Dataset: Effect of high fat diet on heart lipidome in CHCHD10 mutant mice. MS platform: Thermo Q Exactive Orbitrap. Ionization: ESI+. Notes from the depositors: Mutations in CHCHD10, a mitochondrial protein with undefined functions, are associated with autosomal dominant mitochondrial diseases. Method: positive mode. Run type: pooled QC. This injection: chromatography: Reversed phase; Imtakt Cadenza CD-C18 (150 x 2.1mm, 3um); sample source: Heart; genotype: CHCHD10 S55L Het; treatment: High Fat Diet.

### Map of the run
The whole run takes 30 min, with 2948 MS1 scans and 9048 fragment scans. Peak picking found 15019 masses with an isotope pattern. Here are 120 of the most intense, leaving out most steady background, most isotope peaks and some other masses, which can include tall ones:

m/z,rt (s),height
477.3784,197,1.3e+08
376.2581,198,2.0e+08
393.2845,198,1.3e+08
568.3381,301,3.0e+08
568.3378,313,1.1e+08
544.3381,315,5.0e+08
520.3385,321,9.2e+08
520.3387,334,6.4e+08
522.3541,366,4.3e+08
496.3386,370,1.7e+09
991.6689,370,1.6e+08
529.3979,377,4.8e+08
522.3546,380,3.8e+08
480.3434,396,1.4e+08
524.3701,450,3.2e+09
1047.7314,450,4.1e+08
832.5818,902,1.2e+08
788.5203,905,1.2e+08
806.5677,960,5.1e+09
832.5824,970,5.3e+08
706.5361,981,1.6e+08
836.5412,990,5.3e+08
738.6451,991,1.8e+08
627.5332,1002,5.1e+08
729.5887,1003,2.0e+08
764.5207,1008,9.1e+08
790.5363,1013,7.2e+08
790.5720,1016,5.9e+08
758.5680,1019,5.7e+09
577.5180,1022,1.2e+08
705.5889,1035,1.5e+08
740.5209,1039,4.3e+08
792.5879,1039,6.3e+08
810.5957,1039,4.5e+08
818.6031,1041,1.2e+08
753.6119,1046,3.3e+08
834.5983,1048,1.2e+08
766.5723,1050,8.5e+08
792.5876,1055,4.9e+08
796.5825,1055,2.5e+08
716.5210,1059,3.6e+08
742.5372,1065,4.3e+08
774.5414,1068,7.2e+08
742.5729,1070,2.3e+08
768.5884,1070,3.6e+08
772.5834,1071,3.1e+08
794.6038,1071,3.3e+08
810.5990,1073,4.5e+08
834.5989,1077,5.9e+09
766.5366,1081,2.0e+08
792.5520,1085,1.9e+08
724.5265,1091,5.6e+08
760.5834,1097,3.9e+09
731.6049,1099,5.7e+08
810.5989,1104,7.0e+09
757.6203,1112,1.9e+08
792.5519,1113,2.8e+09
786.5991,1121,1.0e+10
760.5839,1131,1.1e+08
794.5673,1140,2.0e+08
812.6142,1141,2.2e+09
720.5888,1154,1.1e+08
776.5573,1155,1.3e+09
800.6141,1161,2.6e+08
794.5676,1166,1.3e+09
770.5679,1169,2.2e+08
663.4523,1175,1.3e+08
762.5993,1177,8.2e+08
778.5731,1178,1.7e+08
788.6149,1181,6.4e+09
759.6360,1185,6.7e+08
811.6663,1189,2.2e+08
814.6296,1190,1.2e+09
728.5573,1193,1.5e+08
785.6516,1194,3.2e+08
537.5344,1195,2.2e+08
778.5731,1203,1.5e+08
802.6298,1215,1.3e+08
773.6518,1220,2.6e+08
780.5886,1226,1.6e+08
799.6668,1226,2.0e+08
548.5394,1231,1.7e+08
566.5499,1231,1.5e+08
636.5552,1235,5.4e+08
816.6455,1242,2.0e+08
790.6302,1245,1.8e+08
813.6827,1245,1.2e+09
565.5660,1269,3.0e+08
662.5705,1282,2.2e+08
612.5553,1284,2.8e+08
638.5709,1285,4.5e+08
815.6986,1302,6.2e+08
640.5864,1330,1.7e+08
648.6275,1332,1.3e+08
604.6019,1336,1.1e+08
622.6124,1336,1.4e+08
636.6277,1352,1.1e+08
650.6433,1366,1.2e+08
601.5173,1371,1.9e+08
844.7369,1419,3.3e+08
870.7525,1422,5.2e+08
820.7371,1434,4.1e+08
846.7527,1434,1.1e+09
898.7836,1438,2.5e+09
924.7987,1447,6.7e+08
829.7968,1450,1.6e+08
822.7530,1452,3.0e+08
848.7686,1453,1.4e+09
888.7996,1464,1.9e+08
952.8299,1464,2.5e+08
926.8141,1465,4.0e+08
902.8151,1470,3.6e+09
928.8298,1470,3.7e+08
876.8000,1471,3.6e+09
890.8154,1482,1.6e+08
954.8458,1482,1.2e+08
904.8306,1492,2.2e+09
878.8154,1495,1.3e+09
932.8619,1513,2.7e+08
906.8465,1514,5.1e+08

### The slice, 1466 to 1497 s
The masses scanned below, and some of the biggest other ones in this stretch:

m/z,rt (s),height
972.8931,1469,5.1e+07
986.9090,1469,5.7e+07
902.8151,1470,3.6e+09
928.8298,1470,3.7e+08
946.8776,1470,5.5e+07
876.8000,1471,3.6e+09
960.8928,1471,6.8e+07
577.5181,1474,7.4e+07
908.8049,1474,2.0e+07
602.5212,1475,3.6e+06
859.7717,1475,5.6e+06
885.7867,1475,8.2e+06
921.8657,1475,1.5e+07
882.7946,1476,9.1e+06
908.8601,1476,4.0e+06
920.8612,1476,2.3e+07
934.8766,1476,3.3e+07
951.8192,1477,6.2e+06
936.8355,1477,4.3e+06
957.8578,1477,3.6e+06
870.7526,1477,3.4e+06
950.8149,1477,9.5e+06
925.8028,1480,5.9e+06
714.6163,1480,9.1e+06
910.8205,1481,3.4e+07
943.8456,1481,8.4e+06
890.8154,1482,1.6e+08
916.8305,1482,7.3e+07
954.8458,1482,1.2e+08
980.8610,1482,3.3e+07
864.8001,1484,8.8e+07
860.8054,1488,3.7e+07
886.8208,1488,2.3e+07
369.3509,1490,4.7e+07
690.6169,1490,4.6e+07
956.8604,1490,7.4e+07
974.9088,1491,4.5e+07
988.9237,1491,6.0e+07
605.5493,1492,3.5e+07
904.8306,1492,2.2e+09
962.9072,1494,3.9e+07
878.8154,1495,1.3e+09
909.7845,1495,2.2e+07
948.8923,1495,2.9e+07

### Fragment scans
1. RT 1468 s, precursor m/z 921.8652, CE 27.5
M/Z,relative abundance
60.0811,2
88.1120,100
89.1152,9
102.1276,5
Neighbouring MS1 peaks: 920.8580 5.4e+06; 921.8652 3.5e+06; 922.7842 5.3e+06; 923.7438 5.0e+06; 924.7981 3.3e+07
Tentative composition C58H114NO6+. The selected precursor is its M+1 isotope peak. Estimated probability 0.88.

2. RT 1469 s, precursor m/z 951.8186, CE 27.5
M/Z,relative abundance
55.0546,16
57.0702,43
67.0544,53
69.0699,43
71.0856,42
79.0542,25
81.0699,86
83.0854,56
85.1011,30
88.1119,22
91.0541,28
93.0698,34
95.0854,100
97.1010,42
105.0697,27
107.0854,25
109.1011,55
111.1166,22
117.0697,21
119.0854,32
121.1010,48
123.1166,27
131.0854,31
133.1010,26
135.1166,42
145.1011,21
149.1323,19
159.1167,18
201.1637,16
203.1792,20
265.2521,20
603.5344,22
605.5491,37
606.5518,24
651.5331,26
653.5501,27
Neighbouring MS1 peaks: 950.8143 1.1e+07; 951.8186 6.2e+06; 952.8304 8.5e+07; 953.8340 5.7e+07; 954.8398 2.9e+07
The ion is C61H108NO6+. The selected precursor is its M+1 isotope peak. Estimated probability 0.98.

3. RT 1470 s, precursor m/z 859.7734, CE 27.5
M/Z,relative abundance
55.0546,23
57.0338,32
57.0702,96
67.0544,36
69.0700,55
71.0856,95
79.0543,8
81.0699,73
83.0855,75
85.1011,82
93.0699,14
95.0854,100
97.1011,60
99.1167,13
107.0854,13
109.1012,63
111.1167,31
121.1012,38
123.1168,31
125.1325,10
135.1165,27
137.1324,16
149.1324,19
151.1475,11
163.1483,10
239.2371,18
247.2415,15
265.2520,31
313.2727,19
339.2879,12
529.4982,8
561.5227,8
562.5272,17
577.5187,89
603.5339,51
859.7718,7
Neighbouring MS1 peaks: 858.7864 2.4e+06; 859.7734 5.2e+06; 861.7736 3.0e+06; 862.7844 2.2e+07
C55H103O6+; most likely C55H102O6 as [M+H]+. No structure assigned. Estimated probability 0.95. Class: Glycerolipids.
Peak assignments:
55.0546 C4H7+
57.0338 C3H5O+
57.0702 C4H9+
67.0544 C5H7+
69.0700 C5H9+
71.0856 C5H11+
79.0543 C6H7+
81.0699 C6H9+
83.0855 C6H11+
85.1011 C6H13+
93.0699 C7H9+
95.0854 C7H11+
97.1011 C7H13+
99.1167 C7H15+
107.0854 C8H11+
109.1012 C8H13+
111.1167 C8H15+
121.1012 C9H13+
123.1168 C9H15+
125.1325 C9H17+
135.1165 C10H15+
137.1324 C10H17+
149.1324 C11H17+
151.1475 C11H19+
163.1483 C12H19+
239.2371 C16H31O+
247.2415 C18H31+
265.2520 C18H33O+
313.2727 C19H37O3+
339.2879 C21H39O3+
529.4982 C36H65O2+
561.5227 C37H69O3+
577.5187 C37H69O4+
603.5339 C39H71O4+
859.7718 C55H103O6+ (precursor)

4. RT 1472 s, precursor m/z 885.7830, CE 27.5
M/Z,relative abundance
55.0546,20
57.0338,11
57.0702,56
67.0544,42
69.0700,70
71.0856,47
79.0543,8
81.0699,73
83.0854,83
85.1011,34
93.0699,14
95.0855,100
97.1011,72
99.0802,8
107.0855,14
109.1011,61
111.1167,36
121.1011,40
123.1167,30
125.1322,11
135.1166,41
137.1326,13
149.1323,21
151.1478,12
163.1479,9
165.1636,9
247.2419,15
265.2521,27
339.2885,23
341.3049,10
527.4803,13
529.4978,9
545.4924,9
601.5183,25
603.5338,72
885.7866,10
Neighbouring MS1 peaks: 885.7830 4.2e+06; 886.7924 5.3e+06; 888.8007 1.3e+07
Low-mass fragments fit 165.1636 C12H21+, 163.1479 C12H19+, 151.1478 C11H19+, 149.1323 C11H17+, 137.1326 C10H17+, 135.1166 C10H15+, 125.1322 C9H17+, 123.1167 C9H15+, 121.1011 C9H13+, 111.1167 C8H15+, 109.1011 C8H13+, 107.0855 C8H11+, 99.0802 C6H11O+, 97.1011 C7H13+, 95.0855 C7H11+, 93.0699 C7H9+, 85.1011 C6H13+, 83.0854 C6H11+, 81.0699 C6H9+, 79.0543 C6H7+, 71.0856 C5H11+, 69.0700 C5H9+, 67.0544 C5H7+, 57.0702 C4H9+, 57.0338 C3H5O+, 55.0546 C4H7+.

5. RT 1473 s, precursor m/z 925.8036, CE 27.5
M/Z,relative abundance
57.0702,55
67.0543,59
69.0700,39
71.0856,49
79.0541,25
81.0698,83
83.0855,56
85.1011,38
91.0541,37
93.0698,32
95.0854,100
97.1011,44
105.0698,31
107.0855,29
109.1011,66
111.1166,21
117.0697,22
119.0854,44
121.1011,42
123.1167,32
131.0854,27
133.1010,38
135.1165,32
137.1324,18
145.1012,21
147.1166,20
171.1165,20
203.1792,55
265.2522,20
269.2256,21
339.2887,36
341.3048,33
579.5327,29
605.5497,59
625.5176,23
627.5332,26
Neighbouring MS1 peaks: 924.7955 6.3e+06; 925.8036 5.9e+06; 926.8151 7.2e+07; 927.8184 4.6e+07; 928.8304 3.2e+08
Tentative composition C59H106NO6+.

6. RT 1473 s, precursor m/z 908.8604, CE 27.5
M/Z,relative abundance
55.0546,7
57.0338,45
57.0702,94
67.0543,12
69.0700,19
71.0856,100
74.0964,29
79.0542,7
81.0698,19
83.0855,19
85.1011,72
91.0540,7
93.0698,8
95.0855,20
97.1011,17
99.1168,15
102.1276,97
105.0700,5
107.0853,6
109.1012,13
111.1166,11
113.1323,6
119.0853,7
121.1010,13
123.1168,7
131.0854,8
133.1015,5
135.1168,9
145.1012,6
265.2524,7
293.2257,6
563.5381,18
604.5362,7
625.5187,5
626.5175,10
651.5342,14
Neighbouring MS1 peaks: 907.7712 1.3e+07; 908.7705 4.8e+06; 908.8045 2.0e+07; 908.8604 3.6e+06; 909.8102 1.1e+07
Low-mass fragments fit 145.1012 C11H13+, 135.1168 C10H15+, 133.1015 C10H13+, 131.0854 C10H11+, 123.1168 C9H15+, 121.1010 C9H13+, 119.0853 C9H11+, 113.1323 C8H17+, 111.1166 C8H15+, 109.1012 C8H13+, 107.0853 C8H11+, 105.0700 C8H9+, 102.1276 C6H16N+, 99.1168 C7H15+, 97.1011 C7H13+, 95.0855 C7H11+, 93.0698 C7H9+, 91.0540 C7H7+, 85.1011 C6H13+, 83.0855 C6H11+, 81.0698 C6H9+, 79.0542 C6H7+, 74.0964 C4H12N+, 71.0856 C5H11+, 69.0700 C5H9+, 67.0543 C5H7+, 57.0702 C4H9+, 57.0338 C3H5O+, 55.0546 C4H7+. The spectrum may be mixed.

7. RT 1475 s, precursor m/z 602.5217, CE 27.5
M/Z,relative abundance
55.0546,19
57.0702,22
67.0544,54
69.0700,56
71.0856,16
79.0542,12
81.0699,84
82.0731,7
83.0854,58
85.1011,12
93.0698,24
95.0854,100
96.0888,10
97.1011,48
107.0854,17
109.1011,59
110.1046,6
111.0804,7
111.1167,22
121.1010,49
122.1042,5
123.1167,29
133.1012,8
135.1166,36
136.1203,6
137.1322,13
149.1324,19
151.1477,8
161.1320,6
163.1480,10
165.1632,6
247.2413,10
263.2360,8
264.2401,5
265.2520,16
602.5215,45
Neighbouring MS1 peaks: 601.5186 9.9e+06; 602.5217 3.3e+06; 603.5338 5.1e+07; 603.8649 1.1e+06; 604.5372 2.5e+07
Low-mass fragments fit 165.1632 C12H21+, 163.1480 C12H19+, 161.1320 C12H17+, 151.1477 C11H19+, 149.1324 C11H17+, 137.1322 C10H17+, 135.1166 C10H15+, 133.1012 C10H13+, 123.1167 C9H15+, 121.1010 C9H13+, 111.1167 C8H15+, 111.0804 C7H11O+, 109.1011 C8H13+, 107.0854 C8H11+, 97.1011 C7H13+, 95.0854 C7H11+, 93.0698 C7H9+, 85.1011 C6H13+, 83.0854 C6H11+, 81.0699 C6H9+, 79.0542 C6H7+, 71.0856 C5H11+, 69.0700 C5H9+, 67.0544 C5H7+, 57.0702 C4H9+, 55.0546 C4H7+.

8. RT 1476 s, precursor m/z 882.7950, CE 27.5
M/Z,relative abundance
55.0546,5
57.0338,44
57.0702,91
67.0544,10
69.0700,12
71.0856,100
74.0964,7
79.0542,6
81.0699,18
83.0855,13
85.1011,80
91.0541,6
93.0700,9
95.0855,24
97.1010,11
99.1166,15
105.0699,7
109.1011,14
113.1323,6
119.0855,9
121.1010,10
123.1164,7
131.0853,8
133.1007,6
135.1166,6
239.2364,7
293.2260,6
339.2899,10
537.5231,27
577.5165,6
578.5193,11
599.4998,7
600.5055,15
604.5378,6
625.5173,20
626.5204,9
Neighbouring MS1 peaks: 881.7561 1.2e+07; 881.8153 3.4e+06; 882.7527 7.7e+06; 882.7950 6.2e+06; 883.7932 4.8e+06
Low-mass fragments fit 135.1166 C10H15+, 133.1007 C10H13+, 131.0853 C10H11+, 123.1164 C9H15+, 121.1010 C9H13+, 119.0855 C9H11+, 113.1323 C8H17+, 109.1011 C8H13+, 105.0699 C8H9+, 99.1166 C7H15+, 97.1010 C7H13+, 95.0855 C7H11+, 93.0700 C7H9+, 91.0541 C7H7+, 85.1011 C6H13+, 83.0855 C6H11+, 81.0699 C6H9+, 79.0542 C6H7+, 74.0964 C4H12N+, 71.0856 C5H11+, 69.0700 C5H9+, 67.0544 C5H7+, 57.0702 C4H9+, 57.0338 C3H5O+. The spectrum may be mixed.

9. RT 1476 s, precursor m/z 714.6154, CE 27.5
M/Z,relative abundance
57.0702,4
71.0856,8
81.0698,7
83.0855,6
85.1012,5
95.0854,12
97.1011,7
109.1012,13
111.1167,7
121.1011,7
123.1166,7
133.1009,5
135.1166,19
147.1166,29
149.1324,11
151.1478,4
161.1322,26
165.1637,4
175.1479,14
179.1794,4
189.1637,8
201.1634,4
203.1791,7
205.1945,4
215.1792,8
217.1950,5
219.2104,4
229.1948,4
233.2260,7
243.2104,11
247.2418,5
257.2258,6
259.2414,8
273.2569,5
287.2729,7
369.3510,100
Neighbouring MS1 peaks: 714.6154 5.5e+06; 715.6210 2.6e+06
[M+NH4]+ of CE 22:6, C49H76O2 (rule-based lipid annotation).
Peak assignments:
57.0702 C4H9+
71.0856 C5H11+
81.0698 C6H9+
83.0855 C6H11+
85.1012 C6H13+
95.0854 C7H11+
97.1011 C7H13+
109.1012 C8H13+
111.1167 C8H15+
121.1011 C9H13+
123.1166 C9H15+
133.1009 C10H13+
135.1166 C10H15+
147.1166 C11H15+
149.1324 C11H17+
161.1322 C12H17+
165.1637 C12H21+
175.1479 C13H19+
179.1794 C13H23+
189.1637 C14H21+
201.1634 C15H21+
203.1791 C15H23+
215.1792 C16H23+
217.1950 C16H25+
229.1948 C17H25+
233.2260 C17H29+
243.2104 C18H27+
247.2418 C18H31+
257.2258 C19H29+
259.2414 C19H31+
273.2569 C20H33+
287.2729 C21H35+
369.3510 C27H45+

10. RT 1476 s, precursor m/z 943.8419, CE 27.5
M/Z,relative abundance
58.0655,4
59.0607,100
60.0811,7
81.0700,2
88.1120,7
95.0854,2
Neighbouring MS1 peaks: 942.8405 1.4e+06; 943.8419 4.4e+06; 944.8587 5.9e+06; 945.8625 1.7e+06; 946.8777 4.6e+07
The ion is C59H111N2O6+. Another ion of the same compound would help confirm this. Estimated probability 0.98.
Peak assignments:
58.0655 C3H8N+
59.0607 C2H7N2+
60.0811 C3H10N+
88.1120 C5H14N+

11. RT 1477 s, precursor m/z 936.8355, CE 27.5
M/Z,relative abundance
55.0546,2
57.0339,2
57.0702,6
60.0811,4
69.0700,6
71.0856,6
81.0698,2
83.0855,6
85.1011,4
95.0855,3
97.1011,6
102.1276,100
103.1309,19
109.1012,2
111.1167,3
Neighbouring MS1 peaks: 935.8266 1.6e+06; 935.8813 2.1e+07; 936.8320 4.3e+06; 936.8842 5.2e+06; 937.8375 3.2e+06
Tentative composition C61H110NO5+. Estimated probability 0.74. The spectrum may be mixed.
Peak assignments:
57.0702 C4H9+
69.0700 C5H9+
71.0856 C5H11+
83.0855 C6H11+
85.1011 C6H13+
97.1011 C7H13+

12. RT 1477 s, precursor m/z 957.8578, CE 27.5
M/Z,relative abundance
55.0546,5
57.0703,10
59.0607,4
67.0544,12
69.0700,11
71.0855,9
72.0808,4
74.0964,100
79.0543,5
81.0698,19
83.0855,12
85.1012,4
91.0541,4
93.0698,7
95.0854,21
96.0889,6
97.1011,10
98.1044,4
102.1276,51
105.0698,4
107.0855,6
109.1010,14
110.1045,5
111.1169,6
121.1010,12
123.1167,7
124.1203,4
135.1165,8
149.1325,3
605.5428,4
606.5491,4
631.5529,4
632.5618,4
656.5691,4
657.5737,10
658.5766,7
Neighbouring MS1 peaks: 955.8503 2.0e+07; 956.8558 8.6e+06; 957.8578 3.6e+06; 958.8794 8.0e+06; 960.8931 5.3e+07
Tentative composition C60H113N2O6+. Another ion of the same compound would help confirm this. Estimated probability 0.81.
Peak assignments:
55.0546 C4H7+
57.0703 C4H9+
67.0544 C5H7+
69.0700 C5H9+
71.0855 C5H11+
72.0808 C4H10N+
74.0964 C4H12N+
79.0543 C6H7+
81.0698 C6H9+
83.0855 C6H11+
85.1012 C6H13+
93.0698 C7H9+
95.0854 C7H11+
97.1011 C7H13+
102.1276 C6H16N+
105.0698 C8H9+
107.0855 C8H11+
109.1010 C8H13+
111.1169 C8H15+
121.1010 C9H13+
123.1167 C9H15+
135.1165 C10H15+
632.5618 C40H74NO4+
658.5766 C42H76NO4+

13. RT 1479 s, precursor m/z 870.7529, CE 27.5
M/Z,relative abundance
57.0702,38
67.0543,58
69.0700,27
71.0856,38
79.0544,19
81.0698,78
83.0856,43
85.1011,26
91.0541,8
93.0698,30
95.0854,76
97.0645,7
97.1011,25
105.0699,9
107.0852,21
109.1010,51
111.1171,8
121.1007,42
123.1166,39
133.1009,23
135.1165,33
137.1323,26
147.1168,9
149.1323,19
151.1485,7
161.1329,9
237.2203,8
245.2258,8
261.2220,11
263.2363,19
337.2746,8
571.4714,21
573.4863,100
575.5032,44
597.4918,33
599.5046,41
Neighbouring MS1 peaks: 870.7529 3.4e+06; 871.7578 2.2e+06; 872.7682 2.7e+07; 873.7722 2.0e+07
C55H100NO6+; most likely C55H96O6 as [M+NH4]+. No structure assigned. Estimated probability 0.97. Class: Glycerolipids.
Peak assignments:
57.0702 C4H9+
67.0543 C5H7+
69.0700 C5H9+
71.0856 C5H11+
79.0544 C6H7+
81.0698 C6H9+
83.0856 C6H11+
85.1011 C6H13+
91.0541 C7H7+
93.0698 C7H9+
95.0854 C7H11+
97.0645 C6H9O+
97.1011 C7H13+
105.0699 C8H9+
107.0852 C8H11+
109.1010 C8H13+
111.1171 C8H15+
121.1007 C9H13+
123.1166 C9H15+
133.1009 C10H13+
135.1165 C10H15+
137.1323 C10H17+
147.1168 C11H15+
149.1323 C11H17+
151.1485 C11H19+
161.1329 C12H17+
237.2203 C16H29O+
245.2258 C18H29+
263.2363 C18H31O+
571.4714 C37H63O4+
573.4863 C37H65O4+
575.5032 C37H67O4+
599.5046 C39H67O4+

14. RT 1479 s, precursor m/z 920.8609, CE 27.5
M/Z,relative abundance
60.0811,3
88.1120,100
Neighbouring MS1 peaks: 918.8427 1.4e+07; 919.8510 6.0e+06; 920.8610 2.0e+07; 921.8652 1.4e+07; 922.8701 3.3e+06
Tentative composition C58H114NO6+. Estimated probability 0.81. Class: Glycerolipids.

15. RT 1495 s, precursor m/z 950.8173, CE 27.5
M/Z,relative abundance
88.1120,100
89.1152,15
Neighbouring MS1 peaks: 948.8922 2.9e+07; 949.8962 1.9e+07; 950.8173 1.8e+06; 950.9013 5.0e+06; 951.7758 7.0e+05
The ion is C61H108NO6+. A better scan would help confirm this. Estimated probability 0.98. The spectrum may be mixed.

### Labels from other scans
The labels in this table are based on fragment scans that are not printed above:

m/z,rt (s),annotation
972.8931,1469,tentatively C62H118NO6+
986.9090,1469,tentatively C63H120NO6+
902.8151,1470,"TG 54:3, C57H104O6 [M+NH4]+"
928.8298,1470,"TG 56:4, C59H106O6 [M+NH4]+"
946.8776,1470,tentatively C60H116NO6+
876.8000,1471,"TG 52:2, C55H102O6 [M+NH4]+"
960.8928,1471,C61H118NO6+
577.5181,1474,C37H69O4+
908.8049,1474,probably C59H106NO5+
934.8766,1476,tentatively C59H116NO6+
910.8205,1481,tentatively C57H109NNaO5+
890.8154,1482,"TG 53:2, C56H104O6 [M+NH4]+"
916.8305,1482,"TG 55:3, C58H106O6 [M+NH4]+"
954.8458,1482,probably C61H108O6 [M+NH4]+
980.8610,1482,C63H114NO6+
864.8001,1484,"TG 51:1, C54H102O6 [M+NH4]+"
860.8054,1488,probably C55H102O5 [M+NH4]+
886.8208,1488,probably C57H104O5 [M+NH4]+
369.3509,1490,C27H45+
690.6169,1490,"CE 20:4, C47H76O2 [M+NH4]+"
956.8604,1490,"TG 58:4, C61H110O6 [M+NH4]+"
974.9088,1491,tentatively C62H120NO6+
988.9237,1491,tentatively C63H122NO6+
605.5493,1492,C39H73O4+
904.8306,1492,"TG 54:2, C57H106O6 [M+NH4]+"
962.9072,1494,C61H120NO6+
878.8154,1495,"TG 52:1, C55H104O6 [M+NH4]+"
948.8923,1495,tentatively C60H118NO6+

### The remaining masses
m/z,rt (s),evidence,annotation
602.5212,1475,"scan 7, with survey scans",probably an isotope peak of 601.5183
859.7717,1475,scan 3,probably C55H102O6 [M+H]+
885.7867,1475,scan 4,unlabelled
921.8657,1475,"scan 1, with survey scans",probably an isotope peak of 920.8612
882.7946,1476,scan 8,unlabelled
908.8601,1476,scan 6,unlabelled
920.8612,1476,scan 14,tentatively C58H114NO6+
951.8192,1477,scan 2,perhaps an isotope peak of C61H108NO6+
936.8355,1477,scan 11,tentatively C61H110NO5+ (the spectrum may be mixed)
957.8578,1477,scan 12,tentatively C60H113N2O6+
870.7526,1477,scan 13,probably C55H96O6 [M+NH4]+
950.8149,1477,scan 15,probably C61H108NO6+ (the spectrum may be mixed)
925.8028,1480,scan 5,perhaps an isotope peak of C59H106NO6+
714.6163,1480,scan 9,"CE 22:6, C49H76O2 [M+NH4]+"
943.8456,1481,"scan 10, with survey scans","probably an isotope peak of 942.8453, and not the ion that its scan alone suggests"
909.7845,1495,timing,probably [M+Na]+ of the molecule that gives 904.8306 (TG 54:2)

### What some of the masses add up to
- At 1492 s, 2 masses probably come from one molecule, TG 54:2 (C57H106O6): 904.8306 [M+NH4]+ and 909.7845 [M+Na]+.